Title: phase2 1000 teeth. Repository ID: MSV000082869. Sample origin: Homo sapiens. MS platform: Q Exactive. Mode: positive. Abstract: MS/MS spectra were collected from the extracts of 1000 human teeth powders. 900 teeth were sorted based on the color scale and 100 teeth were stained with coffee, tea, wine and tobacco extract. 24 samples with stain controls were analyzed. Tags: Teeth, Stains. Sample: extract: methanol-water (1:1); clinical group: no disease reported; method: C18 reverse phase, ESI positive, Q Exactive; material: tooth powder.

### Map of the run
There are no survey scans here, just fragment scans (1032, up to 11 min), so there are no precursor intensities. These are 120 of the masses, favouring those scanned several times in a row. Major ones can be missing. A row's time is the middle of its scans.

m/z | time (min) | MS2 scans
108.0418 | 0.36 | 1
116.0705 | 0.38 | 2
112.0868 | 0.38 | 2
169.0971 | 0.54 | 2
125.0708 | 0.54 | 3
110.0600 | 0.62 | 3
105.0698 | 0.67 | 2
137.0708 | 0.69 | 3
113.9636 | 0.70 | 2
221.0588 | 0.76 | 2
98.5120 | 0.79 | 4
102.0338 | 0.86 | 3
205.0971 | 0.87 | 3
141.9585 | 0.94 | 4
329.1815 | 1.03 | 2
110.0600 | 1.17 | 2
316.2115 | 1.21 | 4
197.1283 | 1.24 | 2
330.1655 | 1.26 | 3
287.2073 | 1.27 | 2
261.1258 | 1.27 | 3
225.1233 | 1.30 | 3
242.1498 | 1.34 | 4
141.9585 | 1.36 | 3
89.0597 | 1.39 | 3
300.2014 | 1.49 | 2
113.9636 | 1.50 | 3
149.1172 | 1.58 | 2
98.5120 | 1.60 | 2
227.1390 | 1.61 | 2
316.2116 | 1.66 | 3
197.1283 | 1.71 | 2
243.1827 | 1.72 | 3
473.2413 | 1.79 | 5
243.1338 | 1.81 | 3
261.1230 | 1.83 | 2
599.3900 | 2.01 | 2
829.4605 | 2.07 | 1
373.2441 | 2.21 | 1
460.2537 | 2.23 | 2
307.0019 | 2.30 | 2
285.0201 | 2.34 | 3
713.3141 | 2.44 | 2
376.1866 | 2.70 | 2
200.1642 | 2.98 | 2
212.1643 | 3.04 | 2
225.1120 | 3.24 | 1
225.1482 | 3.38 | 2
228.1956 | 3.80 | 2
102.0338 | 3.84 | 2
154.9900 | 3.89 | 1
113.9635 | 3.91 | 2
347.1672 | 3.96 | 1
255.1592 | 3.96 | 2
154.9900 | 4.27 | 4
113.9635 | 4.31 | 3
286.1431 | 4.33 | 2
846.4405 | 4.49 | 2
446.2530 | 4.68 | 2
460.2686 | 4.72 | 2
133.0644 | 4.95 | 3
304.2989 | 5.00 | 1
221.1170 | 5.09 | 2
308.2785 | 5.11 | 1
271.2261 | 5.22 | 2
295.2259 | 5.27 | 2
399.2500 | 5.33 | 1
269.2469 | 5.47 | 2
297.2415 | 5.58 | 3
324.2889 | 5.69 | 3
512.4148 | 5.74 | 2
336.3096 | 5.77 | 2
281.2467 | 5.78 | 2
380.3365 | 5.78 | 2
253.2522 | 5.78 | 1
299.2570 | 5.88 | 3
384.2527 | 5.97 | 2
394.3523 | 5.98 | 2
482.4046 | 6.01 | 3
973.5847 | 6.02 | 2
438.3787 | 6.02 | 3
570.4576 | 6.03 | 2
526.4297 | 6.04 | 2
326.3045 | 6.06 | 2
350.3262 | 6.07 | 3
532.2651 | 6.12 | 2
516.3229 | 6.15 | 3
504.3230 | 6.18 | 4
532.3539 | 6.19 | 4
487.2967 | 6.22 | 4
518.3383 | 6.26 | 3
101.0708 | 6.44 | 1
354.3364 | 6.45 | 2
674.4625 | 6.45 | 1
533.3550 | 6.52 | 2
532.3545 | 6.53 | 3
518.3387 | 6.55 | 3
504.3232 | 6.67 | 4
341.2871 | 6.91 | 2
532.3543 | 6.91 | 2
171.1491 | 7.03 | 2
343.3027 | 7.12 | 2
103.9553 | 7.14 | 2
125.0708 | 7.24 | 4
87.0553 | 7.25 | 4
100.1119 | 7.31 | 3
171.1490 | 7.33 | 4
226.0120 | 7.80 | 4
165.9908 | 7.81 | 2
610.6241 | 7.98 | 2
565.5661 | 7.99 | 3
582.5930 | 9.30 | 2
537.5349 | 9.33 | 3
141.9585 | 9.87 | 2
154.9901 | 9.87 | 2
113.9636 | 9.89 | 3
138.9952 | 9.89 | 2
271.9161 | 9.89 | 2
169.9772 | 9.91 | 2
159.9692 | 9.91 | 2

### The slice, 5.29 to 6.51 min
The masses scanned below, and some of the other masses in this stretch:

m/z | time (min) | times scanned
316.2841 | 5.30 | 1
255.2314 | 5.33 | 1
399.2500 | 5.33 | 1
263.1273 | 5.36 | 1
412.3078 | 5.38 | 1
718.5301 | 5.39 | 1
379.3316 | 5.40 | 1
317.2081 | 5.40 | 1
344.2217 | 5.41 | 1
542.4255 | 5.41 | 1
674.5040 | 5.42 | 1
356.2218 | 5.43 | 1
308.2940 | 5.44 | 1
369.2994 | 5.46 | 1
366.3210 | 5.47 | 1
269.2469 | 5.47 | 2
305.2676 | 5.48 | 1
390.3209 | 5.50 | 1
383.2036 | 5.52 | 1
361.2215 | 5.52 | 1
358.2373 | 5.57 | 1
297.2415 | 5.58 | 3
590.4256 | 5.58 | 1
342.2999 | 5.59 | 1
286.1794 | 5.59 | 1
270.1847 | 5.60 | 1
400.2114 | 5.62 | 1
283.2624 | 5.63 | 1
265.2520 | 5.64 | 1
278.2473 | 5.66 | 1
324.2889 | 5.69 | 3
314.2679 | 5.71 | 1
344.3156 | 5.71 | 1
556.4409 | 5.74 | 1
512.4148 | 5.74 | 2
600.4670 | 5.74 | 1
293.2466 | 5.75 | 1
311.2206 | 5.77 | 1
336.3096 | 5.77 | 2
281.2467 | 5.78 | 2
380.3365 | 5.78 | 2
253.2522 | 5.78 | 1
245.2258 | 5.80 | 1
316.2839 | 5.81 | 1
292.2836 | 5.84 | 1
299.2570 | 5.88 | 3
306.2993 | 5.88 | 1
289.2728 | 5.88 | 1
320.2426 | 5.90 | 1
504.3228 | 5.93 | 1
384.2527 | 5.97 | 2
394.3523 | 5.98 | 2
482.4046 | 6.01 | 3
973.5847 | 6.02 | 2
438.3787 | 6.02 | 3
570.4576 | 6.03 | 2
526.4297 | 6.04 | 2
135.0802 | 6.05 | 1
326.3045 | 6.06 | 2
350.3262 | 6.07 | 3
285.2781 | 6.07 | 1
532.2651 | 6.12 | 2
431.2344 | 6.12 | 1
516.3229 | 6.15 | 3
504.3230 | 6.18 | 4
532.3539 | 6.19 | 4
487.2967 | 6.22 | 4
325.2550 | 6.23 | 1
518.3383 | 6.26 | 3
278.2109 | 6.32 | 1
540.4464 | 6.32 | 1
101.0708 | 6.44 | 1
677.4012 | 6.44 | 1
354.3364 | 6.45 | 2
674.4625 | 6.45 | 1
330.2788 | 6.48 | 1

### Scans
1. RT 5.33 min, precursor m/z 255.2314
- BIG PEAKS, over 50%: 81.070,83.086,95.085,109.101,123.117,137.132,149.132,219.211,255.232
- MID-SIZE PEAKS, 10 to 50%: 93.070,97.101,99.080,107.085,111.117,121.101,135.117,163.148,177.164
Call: Ion formula C16H31O2+; adduct and structure open.
Peak assignments: 81.070 C6H9+ (loss of C10H22O2) | 83.086 C6H11+ (loss of C10H20O2) | 93.070 C7H9+ | 95.085 C7H11+ (loss of C9H20O2) | 97.101 C7H13+ (loss of C9H18O2) | 99.080 C6H11O+ (loss of C10H20O) | 107.085 C8H11+ | 109.101 C8H13+ (loss of C8H18O2) | 111.117 C8H15+ (loss of C8H16O2) | 121.101 C9H13+ | 123.117 C9H15+ (loss of C7H16O2) | 135.117 C10H15+ | 137.132 C10H17+ (loss of C6H14O2) | 177.164 C13H21+ | 219.211 C16H27+ (loss of 2 H2O) | 255.232 precursor

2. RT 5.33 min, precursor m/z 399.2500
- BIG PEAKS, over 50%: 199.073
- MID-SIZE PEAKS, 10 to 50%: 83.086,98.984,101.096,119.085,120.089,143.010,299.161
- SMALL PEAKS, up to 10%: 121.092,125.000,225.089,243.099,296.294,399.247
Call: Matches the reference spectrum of Tri(butoxyethyl)phosphate. Formula C18H39O7P, ion [M+H]+, structure CCCCOCCOP(=O)(OCCOCCCC)OCCOCCCC. Compound class: Organic phosphoric acids and derivatives.
Peak assignments: 83.086 C6H11+ | 98.984 H4O4P+ | 101.096 C6H13O+ | 125.000 C2H6O4P+ | 143.010 C2H8O5P+ | 199.073 C6H16O5P+ | 225.089 C8H18O5P+ (loss of C10H22O2) | 243.099 C8H20O6P+ (loss of C10H20O) | 299.161 C12H28O6P+ (loss of C6H12O) | 399.247 precursor

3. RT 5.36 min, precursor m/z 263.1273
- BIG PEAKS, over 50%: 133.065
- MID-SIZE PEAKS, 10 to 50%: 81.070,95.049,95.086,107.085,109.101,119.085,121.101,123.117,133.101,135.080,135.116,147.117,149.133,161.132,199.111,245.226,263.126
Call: Ion formula C15H19O4+; adduct and structure open.
Peak assignments: 81.070 C6H9+ (loss of C9H10O4) | 95.049 C6H7O+ (loss of C9H12O3) | 95.086 C7H11+ (loss of C8H8O4) | 107.085 C8H11+ (loss of C7H8O4) | 109.101 C8H13+ (loss of C7H6O4) | 119.085 C9H11+ (loss of C6H8O4) | 121.101 C9H13+ (loss of C6H6O4) | 123.117 C9H15+ (loss of C6H4O4) | 133.065 C9H9O+ (loss of C6H10O3) | 133.101 C10H13+ (loss of C5H6O4) | 135.080 C9H11O+ (loss of C6H8O3) | 135.116 C10H15+ (loss of C5H4O4) | 147.117 C11H15+ (loss of C4H4O4) | 149.133 C11H17+ (loss of C4H2O4) | 161.132 C12H17+ (loss of C3H2O4) | 199.111 C14H15O+ (loss of CH2O2 + H2O) | 263.126 precursor

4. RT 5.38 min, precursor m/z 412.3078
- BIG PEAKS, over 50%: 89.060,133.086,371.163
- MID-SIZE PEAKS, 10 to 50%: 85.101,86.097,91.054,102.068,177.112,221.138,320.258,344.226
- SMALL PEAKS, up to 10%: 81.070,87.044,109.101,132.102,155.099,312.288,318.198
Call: Low-mass fragments fit 133.086 C6H13O3+, 109.101 C8H13+, 91.054 C7H7+, 89.060 C4H9O2+, 87.044 C4H7O2+, 86.097 C5H12N+, 85.101 C6H13+, 81.070 C6H9+. Often a marker: 133.086 (polyethylene glycol unit), 91.054 (benzyl or tropylium), 89.060 (polyethylene glycol unit); isomers are possible. Formula: undetermined. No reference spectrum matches.

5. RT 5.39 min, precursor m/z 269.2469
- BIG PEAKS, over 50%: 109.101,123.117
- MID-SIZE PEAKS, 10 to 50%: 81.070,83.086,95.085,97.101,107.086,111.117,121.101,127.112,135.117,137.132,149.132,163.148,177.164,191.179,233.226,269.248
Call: Likely formula C17H32O2 ([M+H]+, ion C17H33O2+).
Peak assignments: 81.070 C6H9+ (loss of C11H24O2) | 83.086 C6H11+ (loss of C11H22O2) | 95.085 C7H11+ (loss of C10H22O2) | 97.101 C7H13+ (loss of C10H20O2) | 107.086 C8H11+ | 109.101 C8H13+ (loss of C9H20O2) | 111.117 C8H15+ (loss of C9H18O2) | 121.101 C9H13+ | 123.117 C9H15+ (loss of C8H18O2) | 127.112 C8H15O+ (loss of C9H18O) | 135.117 C10H15+ | 137.132 C10H17+ (loss of C7H16O2) | 191.179 C14H23+ | 233.226 C17H29+ (loss of 2 H2O) | 269.248 precursor

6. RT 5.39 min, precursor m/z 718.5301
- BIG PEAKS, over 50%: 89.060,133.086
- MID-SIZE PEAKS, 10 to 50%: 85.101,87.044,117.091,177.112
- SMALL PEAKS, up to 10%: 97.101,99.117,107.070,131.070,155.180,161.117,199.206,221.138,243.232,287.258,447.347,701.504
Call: Likely formula C35H72O13 ([M+NH4]+, ion C35H76NO13+). Likely class: Organooxygen compounds.
Peak assignments: 85.101 C6H13+ | 87.044 C4H7O2+ | 89.060 C4H9O2+ | 117.091 C6H13O2+ | 133.086 C6H13O3+ | 177.112 C8H17O4+ | 221.138 C10H21O5+ | 243.232 C15H31O2+
Candidates for C35H72O13 [M+NH4]+, with the chance of each: CCCCCCCCCCCOCCOCCOCCOCCOCCOCCOCCOCCOCCOCCOCCOCCO: 0.48 | none of these: 0.52

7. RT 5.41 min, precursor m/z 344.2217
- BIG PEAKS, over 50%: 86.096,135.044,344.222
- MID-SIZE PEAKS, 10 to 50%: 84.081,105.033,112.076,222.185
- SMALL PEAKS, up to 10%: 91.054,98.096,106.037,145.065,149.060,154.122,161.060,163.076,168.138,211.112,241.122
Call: [M+H]+, C21H29NO3, O=C(CCCCCCC=Cc1ccc2c(c1)OCO2)N1CCCCC1, Piperolein B [level 2]. Belongs to Benzodioxoles.
Peak assignments: 84.081 C5H10N+ tetrahydropyridinium (piperidine type) | 86.096 C5H12N+ | 98.096 C6H12N+ | 112.076 C6H10NO+ | 135.044 C8H7O2+ | 145.065 C10H9O+ (loss of C11H21NO2) | 149.060 C9H9O2+ (loss of C12H21NO) | 154.122 C9H16NO+ (loss of C12H14O2) | 161.060 C10H9O2+ (loss of C11H21NO) | 163.076 C10H11O2+ (loss of C11H19NO) | 168.138 C10H18NO+ (loss of C11H12O2) | 211.112 C15H15O+ (loss of C6H15NO2) | 222.185 C14H24NO+ (loss of C7H6O2) | 241.122 C16H17O2+ (loss of C5H13NO) | 344.222 precursor

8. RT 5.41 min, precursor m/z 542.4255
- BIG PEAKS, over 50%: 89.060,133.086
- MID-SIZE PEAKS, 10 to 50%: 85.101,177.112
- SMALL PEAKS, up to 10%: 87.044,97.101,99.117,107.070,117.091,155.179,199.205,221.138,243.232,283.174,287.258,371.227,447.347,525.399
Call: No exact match. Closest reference: Polidocanol, CCCCCCCCCCCCOCCOCCOCCOCCOCCOCCOCCOCCOCCO ([M+NH4]+ 600.4681), shifted by -58.0419 (-C3H6O). Likely C27H56O9, observed as [M+NH4]+. The link is tentative.
Peak assignments: 85.101 C6H13+ | 87.044 C4H7O2+ | 89.060 C4H9O2+ | 97.101 C7H13+ | 99.117 C7H15+ | 107.070 C4H11O3+ | 117.091 C6H13O2+ | 133.086 C6H13O3+ | 155.179 C11H23+ | 177.112 C8H17O4+ | 199.205 C13H27O+ | 221.138 C10H21O5+ | 243.232 C15H31O2+ | 283.174 C12H27O7+ | 371.227 C16H35O9+ (loss of C11H25N) | 525.399 C27H57O9+ (loss of NH3)

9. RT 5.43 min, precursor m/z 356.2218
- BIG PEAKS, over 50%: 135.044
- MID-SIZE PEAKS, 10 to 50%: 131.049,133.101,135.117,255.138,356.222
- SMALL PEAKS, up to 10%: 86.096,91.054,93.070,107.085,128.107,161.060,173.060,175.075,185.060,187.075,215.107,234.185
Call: Ion formula C22H30NO3+; adduct and structure open. Likely class: Benzodioxoles.
Peak assignments: 86.096 C5H12N+ | 91.054 C7H7+ | 93.070 C7H9+ | 131.049 C9H7O+ | 133.101 C10H13+ | 135.044 C8H7O2+ | 135.117 C10H15+ | 161.060 C10H9O2+ (loss of C12H21NO) | 173.060 C11H9O2+ (loss of C11H21NO) | 175.075 C11H11O2+ (loss of C11H19NO) | 215.107 C14H15O2+ (loss of C8H15NO) | 234.185 C15H24NO+ (loss of C7H6O2) | 255.138 C17H19O2+ (loss of C5H11NO) | 356.222 precursor

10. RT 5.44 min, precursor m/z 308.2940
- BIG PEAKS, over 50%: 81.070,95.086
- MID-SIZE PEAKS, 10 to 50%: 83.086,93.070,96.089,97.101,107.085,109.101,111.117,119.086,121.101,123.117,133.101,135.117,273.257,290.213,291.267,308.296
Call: Ion formula C20H38NO+; adduct and structure open.
Peak assignments: 81.070 C6H9+ | 83.086 C6H11+ | 93.070 C7H9+ | 95.086 C7H11+ | 97.101 C7H13+ | 107.085 C8H11+ | 109.101 C8H13+ (loss of C12H25NO) | 111.117 C8H15+ (loss of C12H23NO) | 119.086 C9H11+ | 121.101 C9H13+ (loss of C11H25NO) | 123.117 C9H15+ (loss of C11H23NO) | 133.101 C10H13+ | 135.117 C10H15+ (loss of C10H23NO) | 273.257 C20H33+ (loss of H2O + NH3) | 291.267 C20H35O+ (loss of NH3) | 308.296 precursor

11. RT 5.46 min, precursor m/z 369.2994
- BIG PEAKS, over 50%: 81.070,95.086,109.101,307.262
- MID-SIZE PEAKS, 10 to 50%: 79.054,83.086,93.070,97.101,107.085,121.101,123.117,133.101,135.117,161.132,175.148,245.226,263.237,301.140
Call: Level 3: related to MG 18:2, with +CH2 (+14.0157 Da). Likely C22H40O4, observed as [M+H]+. Reads as one more CH2 (methylated form or homolog). The formula is firmer than the structure.
Peak assignments: 79.054 C6H7+ | 81.070 C6H9+ | 83.086 C6H11+ | 93.070 C7H9+ | 95.086 C7H11+ | 97.101 C7H13+ | 107.085 C8H11+ | 109.101 C8H13+ | 121.101 C9H13+ | 123.117 C9H15+ | 133.101 C10H13+ | 135.117 C10H15+ | 161.132 C12H17+ | 175.148 C13H19+ | 263.237 C18H31O+ (loss of C4H10O3)

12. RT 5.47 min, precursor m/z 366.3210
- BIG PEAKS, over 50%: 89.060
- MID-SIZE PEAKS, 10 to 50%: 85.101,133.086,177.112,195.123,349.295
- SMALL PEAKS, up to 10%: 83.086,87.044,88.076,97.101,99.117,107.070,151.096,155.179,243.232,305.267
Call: Likely formula C19H40O5 ([M+NH4]+, ion C19H44NO5+). Likely class: Organooxygen compounds.
Peak assignments: 85.101 C6H13+ | 107.070 C4H11O3+ | 151.096 C6H15O4+ | 195.123 C8H19O5+ (loss of C11H25N) | 349.295 C19H41O5+ (loss of NH3)
Candidates for C19H40O5 [M+NH4]+, with the chance of each: 2-[2-[2-(2-undecoxyethoxy)ethoxy]ethoxy]ethanol, CCCCCCCCCCCOCCOCCOCCOCCO: 0.49 | none of these: 0.51

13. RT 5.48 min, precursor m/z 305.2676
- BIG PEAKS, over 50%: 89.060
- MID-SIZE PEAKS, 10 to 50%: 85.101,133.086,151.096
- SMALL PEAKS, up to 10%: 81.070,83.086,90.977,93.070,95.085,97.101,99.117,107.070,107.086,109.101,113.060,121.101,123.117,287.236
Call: [M+H]+ of C17H36O4; probably 2-[2-(2-undecoxyethoxy)ethoxy]ethanol, CCCCCCCCCCCOCCOCCOCCO or a near isomer. Likely class: Organooxygen compounds.
Peak assignments: 85.101 C6H13+ | 107.070 C4H11O3+ (loss of C13H26O) | 151.096 C6H15O4+ (loss of C11H22)

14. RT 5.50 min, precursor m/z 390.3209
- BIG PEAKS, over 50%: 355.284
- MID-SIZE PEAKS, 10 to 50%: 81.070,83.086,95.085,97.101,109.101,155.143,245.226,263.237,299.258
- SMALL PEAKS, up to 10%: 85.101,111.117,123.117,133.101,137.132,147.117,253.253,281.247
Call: Ion formula C21H44NO5+; adduct and structure open.
Peak assignments: 81.070 C6H9+ | 83.086 C6H11+ | 85.101 C6H13+ | 95.085 C7H11+ | 97.101 C7H13+ | 109.101 C8H13+ | 111.117 C8H15+ | 123.117 C9H15+ | 133.101 C10H13+ | 137.132 C10H17+ | 147.117 C11H15+ | 155.143 C10H19O+ | 245.226 C18H29+ | 253.253 C17H33O+ (loss of C4H11NO4) | 263.237 C18H31O+ | 281.247 C18H33O2+ | 299.258 C18H35O3+ (loss of C3H9NO2) | 355.284 C21H39O4+ (loss of H2O + NH3)

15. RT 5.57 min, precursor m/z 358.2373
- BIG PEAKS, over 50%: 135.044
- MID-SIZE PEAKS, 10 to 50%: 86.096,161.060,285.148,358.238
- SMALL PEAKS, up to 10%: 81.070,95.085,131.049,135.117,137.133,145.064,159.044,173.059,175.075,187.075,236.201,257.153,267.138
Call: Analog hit: guineensine | CC(C)CNC(=O)C=CC=CCCCCCCC=Cc1ccc2c(c1)OCO2 | [M+H]+ | delta -26.0157 | -C2H2. Formula C22H31NO3, [M+H]+. Suggests C2H2 fewer. Treat the relationship as a lead only.
Peak assignments: 81.070 C6H9+ | 86.096 C5H12N+ | 95.085 C7H11+ | 131.049 C9H7O+ | 135.044 C8H7O2+ | 159.044 C10H7O2+ (loss of C12H25NO) | 161.060 C10H9O2+ (loss of C12H23NO) | 173.059 C11H9O2+ (loss of C11H23NO) | 175.075 C11H11O2+ (loss of C11H21NO) | 187.075 C12H11O2+ (loss of C10H21NO) | 257.153 C17H21O2+ (loss of C5H11NO) | 285.148 C18H21O3+ (loss of C4H11N) | 358.238 precursor

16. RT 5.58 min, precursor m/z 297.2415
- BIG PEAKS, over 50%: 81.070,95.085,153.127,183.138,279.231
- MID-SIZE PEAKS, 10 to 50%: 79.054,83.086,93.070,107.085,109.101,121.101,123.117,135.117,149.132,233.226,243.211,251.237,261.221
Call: Likely formula C18H32O3 ([M+H]+, ion C18H33O3+).
Peak assignments: 79.054 C6H7+ | 81.070 C6H9+ | 83.086 C6H11+ | 93.070 C7H9+ | 95.085 C7H11+ | 107.085 C8H11+ (loss of C10H22O3) | 109.101 C8H13+ (loss of C10H20O3) | 121.101 C9H13+ (loss of C9H20O3) | 123.117 C9H15+ (loss of C9H18O3) | 135.117 C10H15+ (loss of C8H18O3) | 149.132 C11H17+ (loss of C7H16O3) | 153.127 C10H17O+ (loss of C8H16O2) | 183.138 C11H19O2+ (loss of C7H14O) | 233.226 C17H29+ (loss of CH2O2 + H2O) | 243.211 C18H27+ (loss of 3 H2O) | 251.237 C17H31O+ (loss of CH2O2) | 261.221 C18H29O+ (loss of 2 H2O) | 279.231 C18H31O2+ (loss of H2O)

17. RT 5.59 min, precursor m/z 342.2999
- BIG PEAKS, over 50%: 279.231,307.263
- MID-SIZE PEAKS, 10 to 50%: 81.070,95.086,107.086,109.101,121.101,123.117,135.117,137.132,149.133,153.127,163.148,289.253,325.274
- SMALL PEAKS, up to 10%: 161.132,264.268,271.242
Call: Likely formula C20H36O3 ([M+NH4]+, ion C20H40NO3+).
Peak assignments: 81.070 C6H9+ | 95.086 C7H11+ | 107.086 C8H11+ | 109.101 C8H13+ | 121.101 C9H13+ | 123.117 C9H15+ | 135.117 C10H15+ | 137.132 C10H17+ | 149.133 C11H17+ | 153.127 C10H17O+ (loss of C10H23NO2) | 161.132 C12H17+ | 163.148 C12H19+ | 264.268 C18H34N+ (loss of C2H6O3) | 271.242 C20H31+ | 279.231 C18H31O2+ | 289.253 C20H33O+ (loss of 2 H2O + NH3) | 307.263 C20H35O2+ (loss of H2O + NH3) | 325.274 C20H37O3+ (loss of NH3)

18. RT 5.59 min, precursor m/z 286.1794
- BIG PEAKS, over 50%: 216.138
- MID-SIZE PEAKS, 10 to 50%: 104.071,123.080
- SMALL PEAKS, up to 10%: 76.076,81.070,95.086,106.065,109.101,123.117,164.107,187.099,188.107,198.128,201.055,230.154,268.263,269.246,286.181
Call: Ion formula probably C18H24NO2+.
Peak assignments: 95.086 C7H11+ (loss of C11H13NO2) | 104.071 C4H10NO2+ (loss of C14H14) | 123.080 C8H11O+ (loss of C10H13NO) | 198.128 C14H16N+ (loss of C4H8O2) | 216.138 C14H18NO+ (loss of C4H6O) | 286.181 precursor

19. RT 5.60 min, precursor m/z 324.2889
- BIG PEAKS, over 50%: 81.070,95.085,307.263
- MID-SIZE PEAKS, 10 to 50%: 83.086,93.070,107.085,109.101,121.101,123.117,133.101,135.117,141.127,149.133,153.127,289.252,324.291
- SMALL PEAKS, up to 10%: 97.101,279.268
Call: Ion formula C20H38NO2+; adduct and structure open.
Peak assignments: 81.070 C6H9+ | 83.086 C6H11+ | 93.070 C7H9+ | 95.085 C7H11+ | 97.101 C7H13+ | 107.085 C8H11+ | 109.101 C8H13+ | 121.101 C9H13+ | 123.117 C9H15+ | 133.101 C10H13+ | 135.117 C10H15+ (loss of C10H23NO2) | 141.127 C9H17O+ (loss of C11H21NO) | 149.133 C11H17+ (loss of C9H21NO2) | 153.127 C10H17O+ (loss of C10H21NO) | 279.268 C19H35O+ (loss of CH3NO) | 289.252 C20H33O+ (loss of H2O + NH3) | 307.263 C20H35O2+ (loss of NH3) | 324.291 precursor

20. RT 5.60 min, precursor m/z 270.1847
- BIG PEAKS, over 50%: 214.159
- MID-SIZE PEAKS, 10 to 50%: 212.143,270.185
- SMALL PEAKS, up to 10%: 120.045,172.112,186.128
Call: Likely formula C18H23NO ([M+H]+, ion C18H24NO+). Likely class: Indoles and derivatives.
Peak assignments: 172.112 C12H14N+ (loss of C6H10O) | 212.143 C15H18N+ (loss of C3H6O) | 214.159 C15H20N+ (loss of C3H4O) | 270.185 precursor

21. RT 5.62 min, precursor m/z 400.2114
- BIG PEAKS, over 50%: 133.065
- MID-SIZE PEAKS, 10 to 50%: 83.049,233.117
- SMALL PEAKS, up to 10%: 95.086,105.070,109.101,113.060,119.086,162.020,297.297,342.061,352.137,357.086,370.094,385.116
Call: Likely formula C23H26O5 ([M+NH4]+, ion C23H30NO5+). Likely class: Benzene and substituted derivatives.
Peak assignments: 83.049 C5H7O+ | 133.065 C9H9O+ | 233.117 C14H17O3+ (loss of C9H13NO2)

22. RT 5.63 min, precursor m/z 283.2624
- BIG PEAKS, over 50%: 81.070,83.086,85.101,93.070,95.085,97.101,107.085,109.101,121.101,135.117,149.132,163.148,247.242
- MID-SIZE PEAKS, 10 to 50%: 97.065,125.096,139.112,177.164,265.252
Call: Ion formula C18H35O2+; adduct and structure open.
Peak assignments: 81.070 C6H9+ | 83.086 C6H11+ | 85.101 C6H13+ (loss of C12H22O2) | 93.070 C7H9+ | 95.085 C7H11+ (loss of C11H24O2) | 97.065 C6H9O+ (loss of C12H26O) | 97.101 C7H13+ (loss of C11H22O2) | 107.085 C8H11+ | 109.101 C8H13+ (loss of C10H22O2) | 121.101 C9H13+ | 125.096 C8H13O+ (loss of C10H22O) | 135.117 C10H15+ | 139.112 C9H15O+ (loss of C9H20O) | 149.132 C11H17+ | 247.242 C18H31+ (loss of 2 H2O) | 265.252 C18H33O+ (loss of H2O)

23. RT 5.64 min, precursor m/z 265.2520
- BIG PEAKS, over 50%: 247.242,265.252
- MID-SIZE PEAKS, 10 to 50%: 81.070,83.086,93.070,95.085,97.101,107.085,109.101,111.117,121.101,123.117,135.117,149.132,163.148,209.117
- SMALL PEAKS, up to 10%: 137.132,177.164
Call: Ion formula C18H33O+; adduct and structure open. Likely class: Fatty Acyls.
Peak assignments: 81.070 C6H9+ (loss of C12H24O) | 83.086 C6H11+ (loss of C12H22O) | 93.070 C7H9+ (loss of C11H24O) | 95.085 C7H11+ (loss of C11H22O) | 97.101 C7H13+ (loss of C11H20O) | 107.085 C8H11+ (loss of C10H22O) | 109.101 C8H13+ (loss of C10H20O) | 111.117 C8H15+ (loss of C10H18O) | 121.101 C9H13+ (loss of C9H20O) | 123.117 C9H15+ (loss of C9H18O) | 135.117 C10H15+ (loss of C8H18O) | 137.132 C10H17+ (loss of C8H16O) | 149.132 C11H17+ (loss of C7H16O) | 163.148 C12H19+ (loss of C6H14O) | 177.164 C13H21+ (loss of C5H12O) | 247.242 C18H31+ (loss of H2O) | 265.252 precursor

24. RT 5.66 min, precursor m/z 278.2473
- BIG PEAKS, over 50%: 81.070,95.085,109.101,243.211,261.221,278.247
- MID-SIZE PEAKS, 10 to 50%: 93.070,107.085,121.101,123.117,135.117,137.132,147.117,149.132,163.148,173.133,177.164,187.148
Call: Ion formula C18H32NO+; adduct and structure open.
Peak assignments: 81.070 C6H9+ (loss of C12H23NO) | 93.070 C7H9+ (loss of C11H23NO) | 95.085 C7H11+ (loss of C11H21NO) | 107.085 C8H11+ (loss of C10H21NO) | 109.101 C8H13+ (loss of C10H19NO) | 121.101 C9H13+ (loss of C9H19NO) | 123.117 C9H15+ (loss of C9H17NO) | 135.117 C10H15+ (loss of C8H17NO) | 137.132 C10H17+ (loss of C8H15NO) | 147.117 C11H15+ (loss of C7H17NO) | 149.132 C11H17+ (loss of C7H15NO) | 163.148 C12H19+ (loss of C6H13NO) | 177.164 C13H21+ (loss of C5H11NO) | 243.211 C18H27+ (loss of H2O + NH3) | 261.221 C18H29O+ (loss of NH3) | 278.247 precursor

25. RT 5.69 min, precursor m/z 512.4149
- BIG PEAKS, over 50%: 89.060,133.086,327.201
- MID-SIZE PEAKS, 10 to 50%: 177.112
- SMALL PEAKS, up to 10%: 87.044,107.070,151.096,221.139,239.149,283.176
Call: Likely formula C26H54O8 ([M+NH4]+, ion C26H58NO8+). Likely class: Organooxygen compounds.
Peak assignments: 89.060 C4H9O2+ | 133.086 C6H13O3+ | 177.112 C8H17O4+ | 239.149 C10H23O6+ | 327.201 C14H31O8+ (loss of C12H27N)

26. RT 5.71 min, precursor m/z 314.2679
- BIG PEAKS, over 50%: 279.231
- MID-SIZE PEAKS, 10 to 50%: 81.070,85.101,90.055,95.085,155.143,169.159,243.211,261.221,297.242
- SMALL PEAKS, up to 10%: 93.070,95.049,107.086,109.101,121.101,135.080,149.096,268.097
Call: Ion formula C18H36NO3+; adduct and structure open.
Peak assignments: 81.070 C6H9+ | 85.101 C6H13+ | 93.070 C7H9+ | 95.049 C6H7O+ | 95.085 C7H11+ | 107.086 C8H11+ | 109.101 C8H13+ | 121.101 C9H13+ | 135.080 C9H11O+ | 149.096 C10H13O+ | 155.143 C10H19O+ (loss of C8H17NO2) | 169.159 C11H21O+ (loss of C7H15NO2) | 243.211 C18H27+ | 261.221 C18H29O+ (loss of 2 H2O + NH3) | 279.231 C18H31O2+ (loss of H2O + NH3) | 297.242 C18H33O3+ (loss of NH3)

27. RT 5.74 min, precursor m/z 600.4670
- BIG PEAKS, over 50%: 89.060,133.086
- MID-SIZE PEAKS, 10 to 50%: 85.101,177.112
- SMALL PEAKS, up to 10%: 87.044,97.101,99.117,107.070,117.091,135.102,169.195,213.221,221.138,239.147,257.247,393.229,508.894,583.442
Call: Level 3: C30H62O10 | [M+NH4]+ | Polidocanol or isomer | CCCCCCCCCCCCOCCOCCOCCOCCOCCOCCOCCOCCOCCO Branching and double-bond position are not determined by this spectrum. Compound class: Organic oxygen compounds > Organooxygen compounds.
Peak assignments: 85.101 C6H13+ | 89.060 C4H9O2+ | 117.091 C6H13O2+ | 133.086 C6H13O3+ | 177.112 C8H17O4+ | 257.247 C16H33O2+ | 583.442 C30H63O10+ (loss of NH3)

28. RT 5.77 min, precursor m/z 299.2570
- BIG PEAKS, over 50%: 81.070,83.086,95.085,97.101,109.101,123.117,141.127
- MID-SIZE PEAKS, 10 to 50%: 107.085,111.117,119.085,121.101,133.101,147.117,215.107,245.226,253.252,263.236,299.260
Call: Ion formula C18H35O3+; adduct and structure open.
Peak assignments: 81.070 C6H9+ | 83.086 C6H11+ | 95.085 C7H11+ | 97.101 C7H13+ | 107.085 C8H11+ | 109.101 C8H13+ (loss of C10H22O3) | 111.117 C8H15+ (loss of C10H20O3) | 119.085 C9H11+ | 121.101 C9H13+ | 123.117 C9H15+ (loss of C9H20O3) | 133.101 C10H13+ | 141.127 C9H17O+ (loss of C9H18O2) | 147.117 C11H15+ | 245.226 C18H29+ (loss of 3 H2O) | 253.252 C17H33O+ (loss of CH2O2) | 263.236 C18H31O+ (loss of 2 H2O) | 299.260 precursor

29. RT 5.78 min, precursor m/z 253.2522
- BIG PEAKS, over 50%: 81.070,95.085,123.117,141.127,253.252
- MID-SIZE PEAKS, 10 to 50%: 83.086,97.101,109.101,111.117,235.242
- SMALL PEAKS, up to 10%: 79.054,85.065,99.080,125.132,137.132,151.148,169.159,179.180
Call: Ion formula C17H33O+; adduct and structure open.
Peak assignments: 81.070 C6H9+ (loss of C11H24O) | 83.086 C6H11+ (loss of C11H22O) | 95.085 C7H11+ (loss of C10H22O) | 97.101 C7H13+ (loss of C10H20O) | 109.101 C8H13+ (loss of C9H20O) | 111.117 C8H15+ (loss of C9H18O) | 123.117 C9H15+ (loss of C8H18O) | 137.132 C10H17+ (loss of C7H16O) | 141.127 C9H17O+ (loss of C8H16) | 151.148 C11H19+ (loss of C6H14O) | 169.159 C11H21O+ (loss of C6H12) | 235.242 C17H31+ (loss of H2O) | 253.252 precursor

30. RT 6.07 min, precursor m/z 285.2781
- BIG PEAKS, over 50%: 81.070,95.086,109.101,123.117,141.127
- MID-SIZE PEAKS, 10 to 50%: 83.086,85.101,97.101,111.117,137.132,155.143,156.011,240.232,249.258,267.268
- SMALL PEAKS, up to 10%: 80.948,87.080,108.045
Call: Ion formula C18H37O2+; adduct and structure open. Likely class: Fatty Acyls.
Peak assignments: 81.070 C6H9+ | 83.086 C6H11+ | 85.101 C6H13+ | 87.080 C5H11O+ (loss of C13H26O) | 95.086 C7H11+ | 97.101 C7H13+ (loss of C11H24O2) | 109.101 C8H13+ | 111.117 C8H15+ (loss of C10H22O2) | 123.117 C9H15+ | 137.132 C10H17+ | 141.127 C9H17O+ (loss of C9H20O) | 155.143 C10H19O+ (loss of C8H18O) | 249.258 C18H33+ (loss of 2 H2O) | 267.268 C18H35O+ (loss of H2O)

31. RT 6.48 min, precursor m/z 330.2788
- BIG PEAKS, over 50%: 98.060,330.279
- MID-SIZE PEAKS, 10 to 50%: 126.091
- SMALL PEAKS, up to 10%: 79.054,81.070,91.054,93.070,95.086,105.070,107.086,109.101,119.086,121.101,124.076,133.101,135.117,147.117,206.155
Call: Ion formula C22H36NO+; adduct and structure open.
Peak assignments: 79.054 C6H7+ | 81.070 C6H9+ | 91.054 C7H7+ | 93.070 C7H9+ | 95.086 C7H11+ | 98.060 C5H8NO+ | 105.070 C8H9+ | 107.086 C8H11+ | 119.086 C9H11+ | 121.101 C9H13+ | 126.091 C7H12NO+ | 133.101 C10H13+ (loss of C12H23NO) | 330.279 precursor

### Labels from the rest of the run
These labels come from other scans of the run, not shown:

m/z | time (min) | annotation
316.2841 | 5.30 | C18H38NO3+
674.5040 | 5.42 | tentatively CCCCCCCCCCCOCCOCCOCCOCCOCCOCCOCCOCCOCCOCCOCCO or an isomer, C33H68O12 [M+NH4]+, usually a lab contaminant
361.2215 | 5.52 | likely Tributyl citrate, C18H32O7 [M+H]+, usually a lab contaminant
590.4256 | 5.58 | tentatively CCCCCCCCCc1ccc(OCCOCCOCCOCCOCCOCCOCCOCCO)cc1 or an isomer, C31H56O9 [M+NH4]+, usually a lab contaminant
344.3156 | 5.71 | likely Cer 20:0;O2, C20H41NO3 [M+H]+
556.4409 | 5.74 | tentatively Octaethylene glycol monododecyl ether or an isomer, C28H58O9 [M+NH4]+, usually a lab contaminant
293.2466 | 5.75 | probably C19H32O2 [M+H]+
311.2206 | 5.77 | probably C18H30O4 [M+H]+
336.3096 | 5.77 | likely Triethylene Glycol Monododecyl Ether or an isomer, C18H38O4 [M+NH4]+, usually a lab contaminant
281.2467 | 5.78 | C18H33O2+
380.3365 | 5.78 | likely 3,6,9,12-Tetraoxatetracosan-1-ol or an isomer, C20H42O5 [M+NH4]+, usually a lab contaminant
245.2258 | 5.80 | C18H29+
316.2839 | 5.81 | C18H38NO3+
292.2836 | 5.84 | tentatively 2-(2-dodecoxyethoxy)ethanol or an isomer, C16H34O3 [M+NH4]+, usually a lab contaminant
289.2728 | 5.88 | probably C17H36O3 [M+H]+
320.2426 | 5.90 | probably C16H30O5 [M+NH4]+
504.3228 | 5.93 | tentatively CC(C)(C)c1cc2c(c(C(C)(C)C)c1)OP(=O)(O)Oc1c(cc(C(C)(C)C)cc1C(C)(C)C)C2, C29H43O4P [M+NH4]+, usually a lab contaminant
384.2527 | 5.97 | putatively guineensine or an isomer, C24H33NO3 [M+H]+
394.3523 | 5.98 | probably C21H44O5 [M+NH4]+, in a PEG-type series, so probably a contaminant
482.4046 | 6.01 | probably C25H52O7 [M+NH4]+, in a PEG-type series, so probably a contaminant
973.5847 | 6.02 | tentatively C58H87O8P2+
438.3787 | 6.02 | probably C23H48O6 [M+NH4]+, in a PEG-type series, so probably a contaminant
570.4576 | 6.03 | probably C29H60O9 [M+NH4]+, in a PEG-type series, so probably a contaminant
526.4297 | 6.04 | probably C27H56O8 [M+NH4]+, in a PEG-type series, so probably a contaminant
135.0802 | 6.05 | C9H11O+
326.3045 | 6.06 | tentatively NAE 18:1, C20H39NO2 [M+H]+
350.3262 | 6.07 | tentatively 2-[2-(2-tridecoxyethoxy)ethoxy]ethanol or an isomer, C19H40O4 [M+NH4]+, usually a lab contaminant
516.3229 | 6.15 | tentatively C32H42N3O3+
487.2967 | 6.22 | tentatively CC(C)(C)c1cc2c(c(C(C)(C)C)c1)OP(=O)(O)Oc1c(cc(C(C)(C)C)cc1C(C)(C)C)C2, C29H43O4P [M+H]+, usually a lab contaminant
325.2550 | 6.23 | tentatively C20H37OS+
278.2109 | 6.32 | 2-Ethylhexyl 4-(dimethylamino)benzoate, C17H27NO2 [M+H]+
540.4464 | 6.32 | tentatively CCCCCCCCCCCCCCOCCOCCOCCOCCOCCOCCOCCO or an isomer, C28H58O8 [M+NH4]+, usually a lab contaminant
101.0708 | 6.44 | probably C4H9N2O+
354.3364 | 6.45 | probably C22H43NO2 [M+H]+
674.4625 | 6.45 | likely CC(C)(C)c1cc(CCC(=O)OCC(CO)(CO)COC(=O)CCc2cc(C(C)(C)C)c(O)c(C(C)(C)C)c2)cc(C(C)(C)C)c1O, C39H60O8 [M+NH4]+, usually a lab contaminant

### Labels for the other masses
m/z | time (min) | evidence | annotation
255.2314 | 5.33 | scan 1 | C16H31O2+
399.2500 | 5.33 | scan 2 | putatively Tri(butoxyethyl)phosphate, C18H39O7P [M+H]+, usually a lab contaminant
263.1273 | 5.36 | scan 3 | C15H19O4+
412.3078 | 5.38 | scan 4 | no label
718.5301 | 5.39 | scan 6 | probably C35H72O13 [M+NH4]+
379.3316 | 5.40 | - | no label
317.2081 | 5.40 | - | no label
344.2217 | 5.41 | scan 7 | putatively Piperolein B, C21H29NO3 [M+H]+
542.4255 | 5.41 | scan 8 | probably C27H56O9 [M+NH4]+, in a PEG-type series, so probably a contaminant
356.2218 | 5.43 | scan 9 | C22H30NO3+
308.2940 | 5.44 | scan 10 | C20H38NO+
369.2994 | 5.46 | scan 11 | probably C22H40O4 [M+H]+
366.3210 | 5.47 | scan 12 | probably C19H40O5 [M+NH4]+, in a PEG-type series, so probably a contaminant
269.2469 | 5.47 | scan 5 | probably C17H32O2 [M+H]+
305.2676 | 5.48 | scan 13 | likely 2-[2-(2-undecoxyethoxy)ethoxy]ethanol or an isomer, C17H36O4 [M+H]+, usually a lab contaminant
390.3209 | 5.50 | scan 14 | C21H44NO5+
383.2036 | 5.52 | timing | probably [M+Na]+ of the molecule that gives 361.2215 (likely Tributyl citrate), usually a lab contaminant
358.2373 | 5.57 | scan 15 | probably C22H31NO3 [M+H]+
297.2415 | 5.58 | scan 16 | probably C18H32O3 [M+H]+
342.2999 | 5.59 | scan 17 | probably C20H36O3 [M+NH4]+
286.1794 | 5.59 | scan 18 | tentatively C18H24NO2+
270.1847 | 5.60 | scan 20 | probably C18H23NO [M+H]+
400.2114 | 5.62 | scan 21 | probably C23H26O5 [M+NH4]+
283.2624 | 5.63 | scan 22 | C18H35O2+
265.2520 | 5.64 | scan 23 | C18H33O+
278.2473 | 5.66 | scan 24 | C18H32NO+
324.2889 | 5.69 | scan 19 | C20H38NO2+
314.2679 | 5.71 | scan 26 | C18H36NO3+
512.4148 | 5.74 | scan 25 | probably C26H54O8 [M+NH4]+, in a PEG-type series, so probably a contaminant
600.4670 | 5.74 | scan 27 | tentatively Polidocanol or an isomer, C30H62O10 [M+NH4]+, usually a lab contaminant
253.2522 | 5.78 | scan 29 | C17H33O+
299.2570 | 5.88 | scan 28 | C18H35O3+
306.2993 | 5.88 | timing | probably [M+NH4]+ of the molecule that gives 289.2728 (C17H36O3)
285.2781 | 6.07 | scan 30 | C18H37O2+
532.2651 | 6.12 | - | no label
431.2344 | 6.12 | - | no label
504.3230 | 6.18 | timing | probably [M+NH4]+ of the molecule that gives 487.2967 (C29H43O4P), usually a lab contaminant
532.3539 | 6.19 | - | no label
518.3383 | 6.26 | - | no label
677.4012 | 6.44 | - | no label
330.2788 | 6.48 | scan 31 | C22H36NO+

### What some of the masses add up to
- At 5.52 min, 2 masses probably come from one molecule, likely Tributyl citrate (C18H32O7), usually a lab contaminant: 361.2215 [M+H]+ and 383.2036 [M+Na]+.
- At 5.88 min, 2 masses probably come from one molecule, C17H36O3: 289.2728 [M+H]+ and 306.2993 [M+NH4]+.
- At 6.22 min, 2 masses probably come from one molecule, tentatively CC(C)(C)c1cc2c(c(C(C)(C)C)c1)OP(=O)(O)Oc1c(cc(C(C)(C)C)cc1C(C)(C)C)C2 (C29H43O4P), usually a lab contaminant: 487.2967 [M+H]+ and 504.3230 [M+NH4]+.